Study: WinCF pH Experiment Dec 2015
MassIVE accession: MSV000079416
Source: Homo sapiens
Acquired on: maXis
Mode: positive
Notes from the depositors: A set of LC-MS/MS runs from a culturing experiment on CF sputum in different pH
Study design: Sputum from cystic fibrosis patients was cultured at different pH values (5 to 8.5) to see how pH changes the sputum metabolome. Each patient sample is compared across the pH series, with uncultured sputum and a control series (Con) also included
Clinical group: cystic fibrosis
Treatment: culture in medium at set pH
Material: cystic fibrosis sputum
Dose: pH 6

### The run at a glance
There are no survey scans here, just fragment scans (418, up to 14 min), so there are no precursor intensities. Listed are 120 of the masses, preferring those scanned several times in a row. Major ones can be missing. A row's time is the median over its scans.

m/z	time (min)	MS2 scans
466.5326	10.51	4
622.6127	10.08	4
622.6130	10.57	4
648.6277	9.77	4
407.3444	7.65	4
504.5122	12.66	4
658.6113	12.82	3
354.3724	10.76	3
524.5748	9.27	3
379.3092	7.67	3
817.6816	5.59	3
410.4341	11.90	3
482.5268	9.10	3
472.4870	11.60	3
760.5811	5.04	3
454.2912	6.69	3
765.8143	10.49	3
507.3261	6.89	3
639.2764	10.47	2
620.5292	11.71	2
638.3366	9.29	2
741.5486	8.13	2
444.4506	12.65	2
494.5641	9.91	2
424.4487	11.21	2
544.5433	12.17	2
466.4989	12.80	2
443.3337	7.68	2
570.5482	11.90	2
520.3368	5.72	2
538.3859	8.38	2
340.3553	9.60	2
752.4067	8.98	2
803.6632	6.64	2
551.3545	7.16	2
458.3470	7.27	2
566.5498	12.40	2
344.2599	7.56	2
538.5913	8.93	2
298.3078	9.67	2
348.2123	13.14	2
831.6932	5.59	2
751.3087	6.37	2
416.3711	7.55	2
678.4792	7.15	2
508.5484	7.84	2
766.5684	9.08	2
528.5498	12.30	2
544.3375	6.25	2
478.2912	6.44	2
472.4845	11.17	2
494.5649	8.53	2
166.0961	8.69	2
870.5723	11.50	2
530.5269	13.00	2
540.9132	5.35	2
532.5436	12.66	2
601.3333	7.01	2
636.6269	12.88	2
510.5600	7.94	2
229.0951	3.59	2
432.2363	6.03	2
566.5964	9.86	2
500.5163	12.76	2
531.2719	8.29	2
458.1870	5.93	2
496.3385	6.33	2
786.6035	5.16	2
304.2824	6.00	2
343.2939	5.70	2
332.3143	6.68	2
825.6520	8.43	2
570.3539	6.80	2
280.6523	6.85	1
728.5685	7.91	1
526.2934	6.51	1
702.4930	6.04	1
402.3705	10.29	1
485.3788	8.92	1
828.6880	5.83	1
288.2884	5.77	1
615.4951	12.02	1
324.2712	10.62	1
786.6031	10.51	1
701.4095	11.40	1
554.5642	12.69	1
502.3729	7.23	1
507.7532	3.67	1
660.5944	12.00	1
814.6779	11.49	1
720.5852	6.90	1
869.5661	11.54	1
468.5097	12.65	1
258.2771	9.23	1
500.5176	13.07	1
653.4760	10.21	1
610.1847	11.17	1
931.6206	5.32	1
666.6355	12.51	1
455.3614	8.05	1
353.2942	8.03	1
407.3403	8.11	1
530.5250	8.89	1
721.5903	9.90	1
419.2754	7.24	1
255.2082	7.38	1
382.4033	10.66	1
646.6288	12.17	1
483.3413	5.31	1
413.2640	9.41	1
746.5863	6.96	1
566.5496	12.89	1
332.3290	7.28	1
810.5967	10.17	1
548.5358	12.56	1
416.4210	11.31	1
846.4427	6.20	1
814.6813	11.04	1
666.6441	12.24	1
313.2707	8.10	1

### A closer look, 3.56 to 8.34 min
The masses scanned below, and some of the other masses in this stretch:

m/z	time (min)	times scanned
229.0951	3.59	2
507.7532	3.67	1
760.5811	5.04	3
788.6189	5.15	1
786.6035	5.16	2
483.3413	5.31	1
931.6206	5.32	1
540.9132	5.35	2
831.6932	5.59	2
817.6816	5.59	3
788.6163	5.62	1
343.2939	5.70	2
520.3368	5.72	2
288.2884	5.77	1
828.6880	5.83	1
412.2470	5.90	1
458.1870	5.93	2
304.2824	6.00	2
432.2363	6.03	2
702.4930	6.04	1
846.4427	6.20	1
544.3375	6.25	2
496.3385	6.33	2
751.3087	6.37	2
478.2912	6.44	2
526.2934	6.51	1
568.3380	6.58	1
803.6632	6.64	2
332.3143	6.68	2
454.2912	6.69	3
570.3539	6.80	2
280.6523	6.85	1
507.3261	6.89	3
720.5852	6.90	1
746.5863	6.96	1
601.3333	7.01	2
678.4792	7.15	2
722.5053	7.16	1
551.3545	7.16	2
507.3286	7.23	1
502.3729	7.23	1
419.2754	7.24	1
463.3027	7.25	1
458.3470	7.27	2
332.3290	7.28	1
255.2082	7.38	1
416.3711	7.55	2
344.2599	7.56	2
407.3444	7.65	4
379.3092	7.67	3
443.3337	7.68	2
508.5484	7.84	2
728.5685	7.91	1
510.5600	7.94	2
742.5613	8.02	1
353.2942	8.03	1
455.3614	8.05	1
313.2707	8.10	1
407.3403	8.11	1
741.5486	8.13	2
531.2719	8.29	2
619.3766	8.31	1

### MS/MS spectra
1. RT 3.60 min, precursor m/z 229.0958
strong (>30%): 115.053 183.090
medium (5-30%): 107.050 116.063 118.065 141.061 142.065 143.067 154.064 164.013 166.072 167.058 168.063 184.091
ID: Ion C13H13N2O2+, likely [M+H]+ of C13H12N2O2; structure open. A better scan would help confirm this.
Peak assignments:
- 115.053 = C9H7+
- 118.065 = C8H8N+
- 142.065 = C10H8N+ loss of C3H5NO2
- 154.064 = C11H8N+ loss of C2H5NO2
- 183.090 = C12H11N2+ loss of CH2O2

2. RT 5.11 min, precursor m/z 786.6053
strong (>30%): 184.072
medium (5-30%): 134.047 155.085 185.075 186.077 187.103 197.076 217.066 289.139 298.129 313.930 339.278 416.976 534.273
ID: Fragments with one fitting formula: 155.085 C12H11+. No formula scored well. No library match.

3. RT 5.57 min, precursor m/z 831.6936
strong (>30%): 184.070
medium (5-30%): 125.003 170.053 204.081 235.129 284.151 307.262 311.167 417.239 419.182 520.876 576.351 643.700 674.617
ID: Best ion formula, uncertain: C47H96N2O7P+. A better scan would help confirm this.

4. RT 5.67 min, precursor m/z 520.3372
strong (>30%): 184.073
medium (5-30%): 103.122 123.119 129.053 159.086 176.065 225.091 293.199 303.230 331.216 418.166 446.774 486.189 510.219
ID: Best ion formula, uncertain: C26H51NO7P+. Likely class: Glycerophospholipids.
Peak assignments:
- 129.053 = C6H9O3+
- 225.091 = C15H13O2+
- 293.199 = C17H27NO3+•

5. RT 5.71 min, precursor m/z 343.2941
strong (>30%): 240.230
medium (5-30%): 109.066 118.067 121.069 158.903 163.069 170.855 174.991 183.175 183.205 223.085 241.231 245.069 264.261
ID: Best ion formula, uncertain: C19H39N2O3+. Likely class: Carboxylic acids and derivatives.
Peak assignments:
- 183.175 = C12H23O+
- 240.230 = C15H30NO+

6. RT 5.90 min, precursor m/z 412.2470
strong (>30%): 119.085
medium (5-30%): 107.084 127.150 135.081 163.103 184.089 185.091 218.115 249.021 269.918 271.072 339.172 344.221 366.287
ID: Fragments with one fitting formula: 135.081 C9H11O+, 119.085 C9H11+. No formula scored well. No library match.

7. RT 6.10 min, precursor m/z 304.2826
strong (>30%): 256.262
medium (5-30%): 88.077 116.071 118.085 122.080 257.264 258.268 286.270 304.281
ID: Best ion formula, uncertain: C17H38NO3+. A better scan would help confirm this.
Peak assignments:
- 116.071 = C5H10NO2+
- 118.085 = C5H12NO2+
- 122.080 = C4H12NO3+
- 256.262 = C16H34NO+ loss of CH4O2
- 304.281 = C17H38NO3+ (precursor)

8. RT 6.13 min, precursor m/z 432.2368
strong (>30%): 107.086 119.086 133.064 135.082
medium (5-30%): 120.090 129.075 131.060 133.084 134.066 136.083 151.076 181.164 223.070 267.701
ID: Best ion formula, uncertain: C24H34NO6+.

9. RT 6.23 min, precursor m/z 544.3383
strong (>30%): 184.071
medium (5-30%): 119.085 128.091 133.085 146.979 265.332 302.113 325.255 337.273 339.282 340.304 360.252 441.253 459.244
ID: Best ion formula, uncertain: C28H51NO7P+.
Peak assignments:
- 119.085 = C9H11+
- 302.113 = C13H21NO5P+
- 337.273 = C21H37O3+
- 360.252 = C22H34NO3+
- 441.253 = C27H38O3P+

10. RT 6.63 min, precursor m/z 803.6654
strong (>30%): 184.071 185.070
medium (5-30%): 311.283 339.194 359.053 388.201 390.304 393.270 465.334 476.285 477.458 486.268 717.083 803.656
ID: Best ion formula, uncertain: C45H92N2O7P+. A better scan would help confirm this.
Peak assignments:
- 185.070 = C11H9N2O+
- 465.334 = C24H50O6P+
- 803.656 = C45H92N2O7P+ (precursor)

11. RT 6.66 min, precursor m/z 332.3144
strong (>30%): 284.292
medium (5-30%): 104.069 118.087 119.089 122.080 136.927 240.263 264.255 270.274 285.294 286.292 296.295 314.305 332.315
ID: Best ion formula, uncertain: C19H42NO3+.
Peak assignments:
- 122.080 = C4H12NO3+
- 284.292 = C18H38NO+ loss of CH4O2
- 296.295 = C19H38NO+ loss of 2 H2O
- 314.305 = C19H40NO2+ loss of H2O
- 332.315 = C19H42NO3+ (precursor)

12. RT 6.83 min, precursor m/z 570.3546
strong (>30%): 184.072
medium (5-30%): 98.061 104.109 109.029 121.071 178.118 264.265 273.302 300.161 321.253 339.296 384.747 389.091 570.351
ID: A weak lead: LPC 22:5, C30H52NO7P, [M+H]+.
Peak assignments:
- 98.061 = C5H8NO+
- 109.029 = C6H5O2+
- 321.253 = C17H38O3P+
- 570.351 = C30H53NO7P+ (precursor)

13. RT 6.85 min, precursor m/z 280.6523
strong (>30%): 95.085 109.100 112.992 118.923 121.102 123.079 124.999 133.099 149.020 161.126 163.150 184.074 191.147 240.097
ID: Reads as inorganic or metal-containing ion. A better scan would help confirm this.

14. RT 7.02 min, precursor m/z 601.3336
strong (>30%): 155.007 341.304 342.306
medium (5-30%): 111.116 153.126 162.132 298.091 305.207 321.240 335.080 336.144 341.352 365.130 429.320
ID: A weak lead: LPI 18:0, C27H53O12P, [M+H]+. A better scan would help confirm this.
Peak assignments:
- 111.116 = C8H15+
- 153.126 = C10H17O+
- 321.240 = C20H33O3+
- 341.304 = C21H41O3+
- 429.320 = C24H45O6+

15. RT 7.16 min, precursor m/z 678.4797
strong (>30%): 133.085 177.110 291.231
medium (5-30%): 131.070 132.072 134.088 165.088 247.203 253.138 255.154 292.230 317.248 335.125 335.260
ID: Best ion formula, uncertain: C35H68NO11+. A better scan would help confirm this.
Peak assignments:
- 131.070 = C6H11O3+
- 133.085 = C6H13O3+
- 247.203 = C17H27O+
- 291.231 = C19H31O2+
- 317.248 = C21H33O2+
- 335.260 = C24H33N+•

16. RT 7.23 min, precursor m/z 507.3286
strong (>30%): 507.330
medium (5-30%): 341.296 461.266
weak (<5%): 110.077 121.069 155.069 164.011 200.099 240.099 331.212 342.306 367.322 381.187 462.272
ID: Best ion formula, uncertain: C27H48NaO7+. This ion alone may not settle the call.

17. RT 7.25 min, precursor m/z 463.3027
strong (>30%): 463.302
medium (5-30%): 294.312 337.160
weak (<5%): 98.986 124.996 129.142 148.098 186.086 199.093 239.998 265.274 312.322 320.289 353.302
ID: No formula scored well. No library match.

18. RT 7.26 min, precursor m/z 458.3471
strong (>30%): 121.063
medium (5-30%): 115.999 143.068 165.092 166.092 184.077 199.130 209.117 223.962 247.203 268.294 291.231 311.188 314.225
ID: Best ion formula, uncertain: C25H48NO6+. A better scan would help confirm this. Much of the strong signal is not assigned to this ion.

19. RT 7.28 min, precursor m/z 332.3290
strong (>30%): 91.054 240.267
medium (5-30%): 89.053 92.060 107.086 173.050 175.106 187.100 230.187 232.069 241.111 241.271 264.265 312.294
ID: [M]+ of C23H42N; a weak lead is Benzyl-dimethyl-tetradecylammonium, CCCCCCCCCCCCCC[N+](C)(C)Cc1ccccc1 or something close to it.

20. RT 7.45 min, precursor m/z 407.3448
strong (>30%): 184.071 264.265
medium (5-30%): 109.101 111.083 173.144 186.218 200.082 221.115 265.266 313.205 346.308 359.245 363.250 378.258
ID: Fragments with one fitting formula: 109.101 C8H13+. No formula scored well. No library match.

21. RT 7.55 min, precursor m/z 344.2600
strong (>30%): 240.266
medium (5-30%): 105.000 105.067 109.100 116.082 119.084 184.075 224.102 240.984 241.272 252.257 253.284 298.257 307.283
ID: Precursor loses CH2O2 to 298.257. Tentative formulas, best first: C19H38NO2S+ 0.20. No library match.

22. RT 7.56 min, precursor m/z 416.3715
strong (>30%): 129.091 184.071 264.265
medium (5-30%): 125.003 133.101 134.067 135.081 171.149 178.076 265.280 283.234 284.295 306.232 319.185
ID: Fragments with one fitting formula: 133.101 C10H13+. No formula scored well. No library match.

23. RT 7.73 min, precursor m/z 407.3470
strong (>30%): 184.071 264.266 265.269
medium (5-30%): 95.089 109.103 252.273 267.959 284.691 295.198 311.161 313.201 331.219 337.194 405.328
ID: No formula scored well. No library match.

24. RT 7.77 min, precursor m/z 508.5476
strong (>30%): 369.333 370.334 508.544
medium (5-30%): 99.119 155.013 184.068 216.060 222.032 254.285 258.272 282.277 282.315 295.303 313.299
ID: No formula scored well. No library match.

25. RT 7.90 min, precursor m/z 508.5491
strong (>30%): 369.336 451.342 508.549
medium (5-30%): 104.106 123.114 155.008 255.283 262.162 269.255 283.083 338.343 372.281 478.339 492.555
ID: Fragments with one fitting formula: 104.106 C5H14NO+. No formula scored well. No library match.

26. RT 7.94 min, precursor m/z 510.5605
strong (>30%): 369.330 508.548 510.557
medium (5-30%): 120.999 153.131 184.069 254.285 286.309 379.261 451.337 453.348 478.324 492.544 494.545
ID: No formula scored well. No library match.

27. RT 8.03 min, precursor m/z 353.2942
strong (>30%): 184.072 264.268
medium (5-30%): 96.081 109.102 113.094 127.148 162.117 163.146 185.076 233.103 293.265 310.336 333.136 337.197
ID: Fragments with one fitting formula: 127.148 C9H19+, 109.102 C8H13+, 96.081 C6H10N+. No formula scored well. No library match.

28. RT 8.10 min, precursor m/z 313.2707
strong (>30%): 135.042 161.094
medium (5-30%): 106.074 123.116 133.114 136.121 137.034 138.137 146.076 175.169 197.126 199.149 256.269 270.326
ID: Best ion formula, uncertain: C19H37O3+. A better scan would help confirm this. Much of the strong signal is not assigned to this ion.

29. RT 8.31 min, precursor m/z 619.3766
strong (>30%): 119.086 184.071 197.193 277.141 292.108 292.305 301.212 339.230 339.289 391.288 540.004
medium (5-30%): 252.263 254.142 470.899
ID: Fragments with one fitting formula: 119.086 C9H11+. No formula scored well. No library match.

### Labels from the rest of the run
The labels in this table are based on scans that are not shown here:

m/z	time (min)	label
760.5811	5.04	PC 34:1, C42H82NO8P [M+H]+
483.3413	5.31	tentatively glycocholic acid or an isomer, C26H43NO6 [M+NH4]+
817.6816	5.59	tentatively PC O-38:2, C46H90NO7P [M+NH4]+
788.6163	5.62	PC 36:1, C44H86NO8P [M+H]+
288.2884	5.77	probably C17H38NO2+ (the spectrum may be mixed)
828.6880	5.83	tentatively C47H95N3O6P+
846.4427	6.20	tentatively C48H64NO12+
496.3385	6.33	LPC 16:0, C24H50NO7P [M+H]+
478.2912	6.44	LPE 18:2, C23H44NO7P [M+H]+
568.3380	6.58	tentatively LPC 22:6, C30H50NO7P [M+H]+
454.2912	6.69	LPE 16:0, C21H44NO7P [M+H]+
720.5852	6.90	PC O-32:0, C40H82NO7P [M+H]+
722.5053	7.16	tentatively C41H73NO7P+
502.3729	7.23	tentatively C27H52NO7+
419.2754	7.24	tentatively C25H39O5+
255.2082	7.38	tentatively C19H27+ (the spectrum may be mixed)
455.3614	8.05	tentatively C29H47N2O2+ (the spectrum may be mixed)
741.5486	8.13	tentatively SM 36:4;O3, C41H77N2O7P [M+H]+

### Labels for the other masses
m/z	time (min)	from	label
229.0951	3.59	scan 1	probably C13H12N2O2 [M+H]+
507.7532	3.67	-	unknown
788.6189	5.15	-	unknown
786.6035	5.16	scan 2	unknown
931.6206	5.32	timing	probably [2M+H]+ of the molecule that gives 483.3413 (tentatively glycocholic acid or an isomer)
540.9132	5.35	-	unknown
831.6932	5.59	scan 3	tentatively C47H96N2O7P+
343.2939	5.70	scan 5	tentatively C19H39N2O3+
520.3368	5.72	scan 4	tentatively C26H51NO7P+
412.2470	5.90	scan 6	unknown
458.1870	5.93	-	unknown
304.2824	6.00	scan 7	tentatively C17H38NO3+
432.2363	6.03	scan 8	tentatively C24H34NO6+
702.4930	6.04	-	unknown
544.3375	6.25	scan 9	tentatively C28H51NO7P+
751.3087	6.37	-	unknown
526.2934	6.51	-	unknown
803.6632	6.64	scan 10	tentatively C45H92N2O7P+
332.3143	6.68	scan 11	tentatively C19H42NO3+
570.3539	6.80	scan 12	tentatively LPC 22:5, C30H52NO7P [M+H]+
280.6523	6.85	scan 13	probably an inorganic or metal-containing ion
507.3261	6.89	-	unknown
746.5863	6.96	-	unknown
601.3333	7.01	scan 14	tentatively LPI 18:0, C27H53O12P [M+H]+
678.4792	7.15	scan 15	tentatively C35H68NO11+
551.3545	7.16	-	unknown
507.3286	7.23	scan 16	tentatively C27H48NaO7+
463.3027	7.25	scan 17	unknown
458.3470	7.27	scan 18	tentatively C25H48NO6+ (the spectrum may be mixed)
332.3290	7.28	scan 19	tentatively Benzyl-dimethyl-tetradecylammonium or an isomer, C23H42N [M]+, usually a lab contaminant
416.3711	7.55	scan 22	unknown
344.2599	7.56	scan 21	unknown
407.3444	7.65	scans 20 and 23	unknown
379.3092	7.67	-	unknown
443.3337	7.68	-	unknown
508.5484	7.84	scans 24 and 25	unknown
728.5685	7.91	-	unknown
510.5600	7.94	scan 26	unknown
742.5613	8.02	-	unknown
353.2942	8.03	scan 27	unknown
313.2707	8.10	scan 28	tentatively C19H37O3+ (the spectrum may be mixed)
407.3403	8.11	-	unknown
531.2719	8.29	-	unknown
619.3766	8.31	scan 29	unknown

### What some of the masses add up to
- At 5.31 min, 2 masses probably come from one molecule, tentatively glycocholic acid or an isomer (C26H43NO6): 483.3413 [M+NH4]+ and 931.6206 [2M+H]+.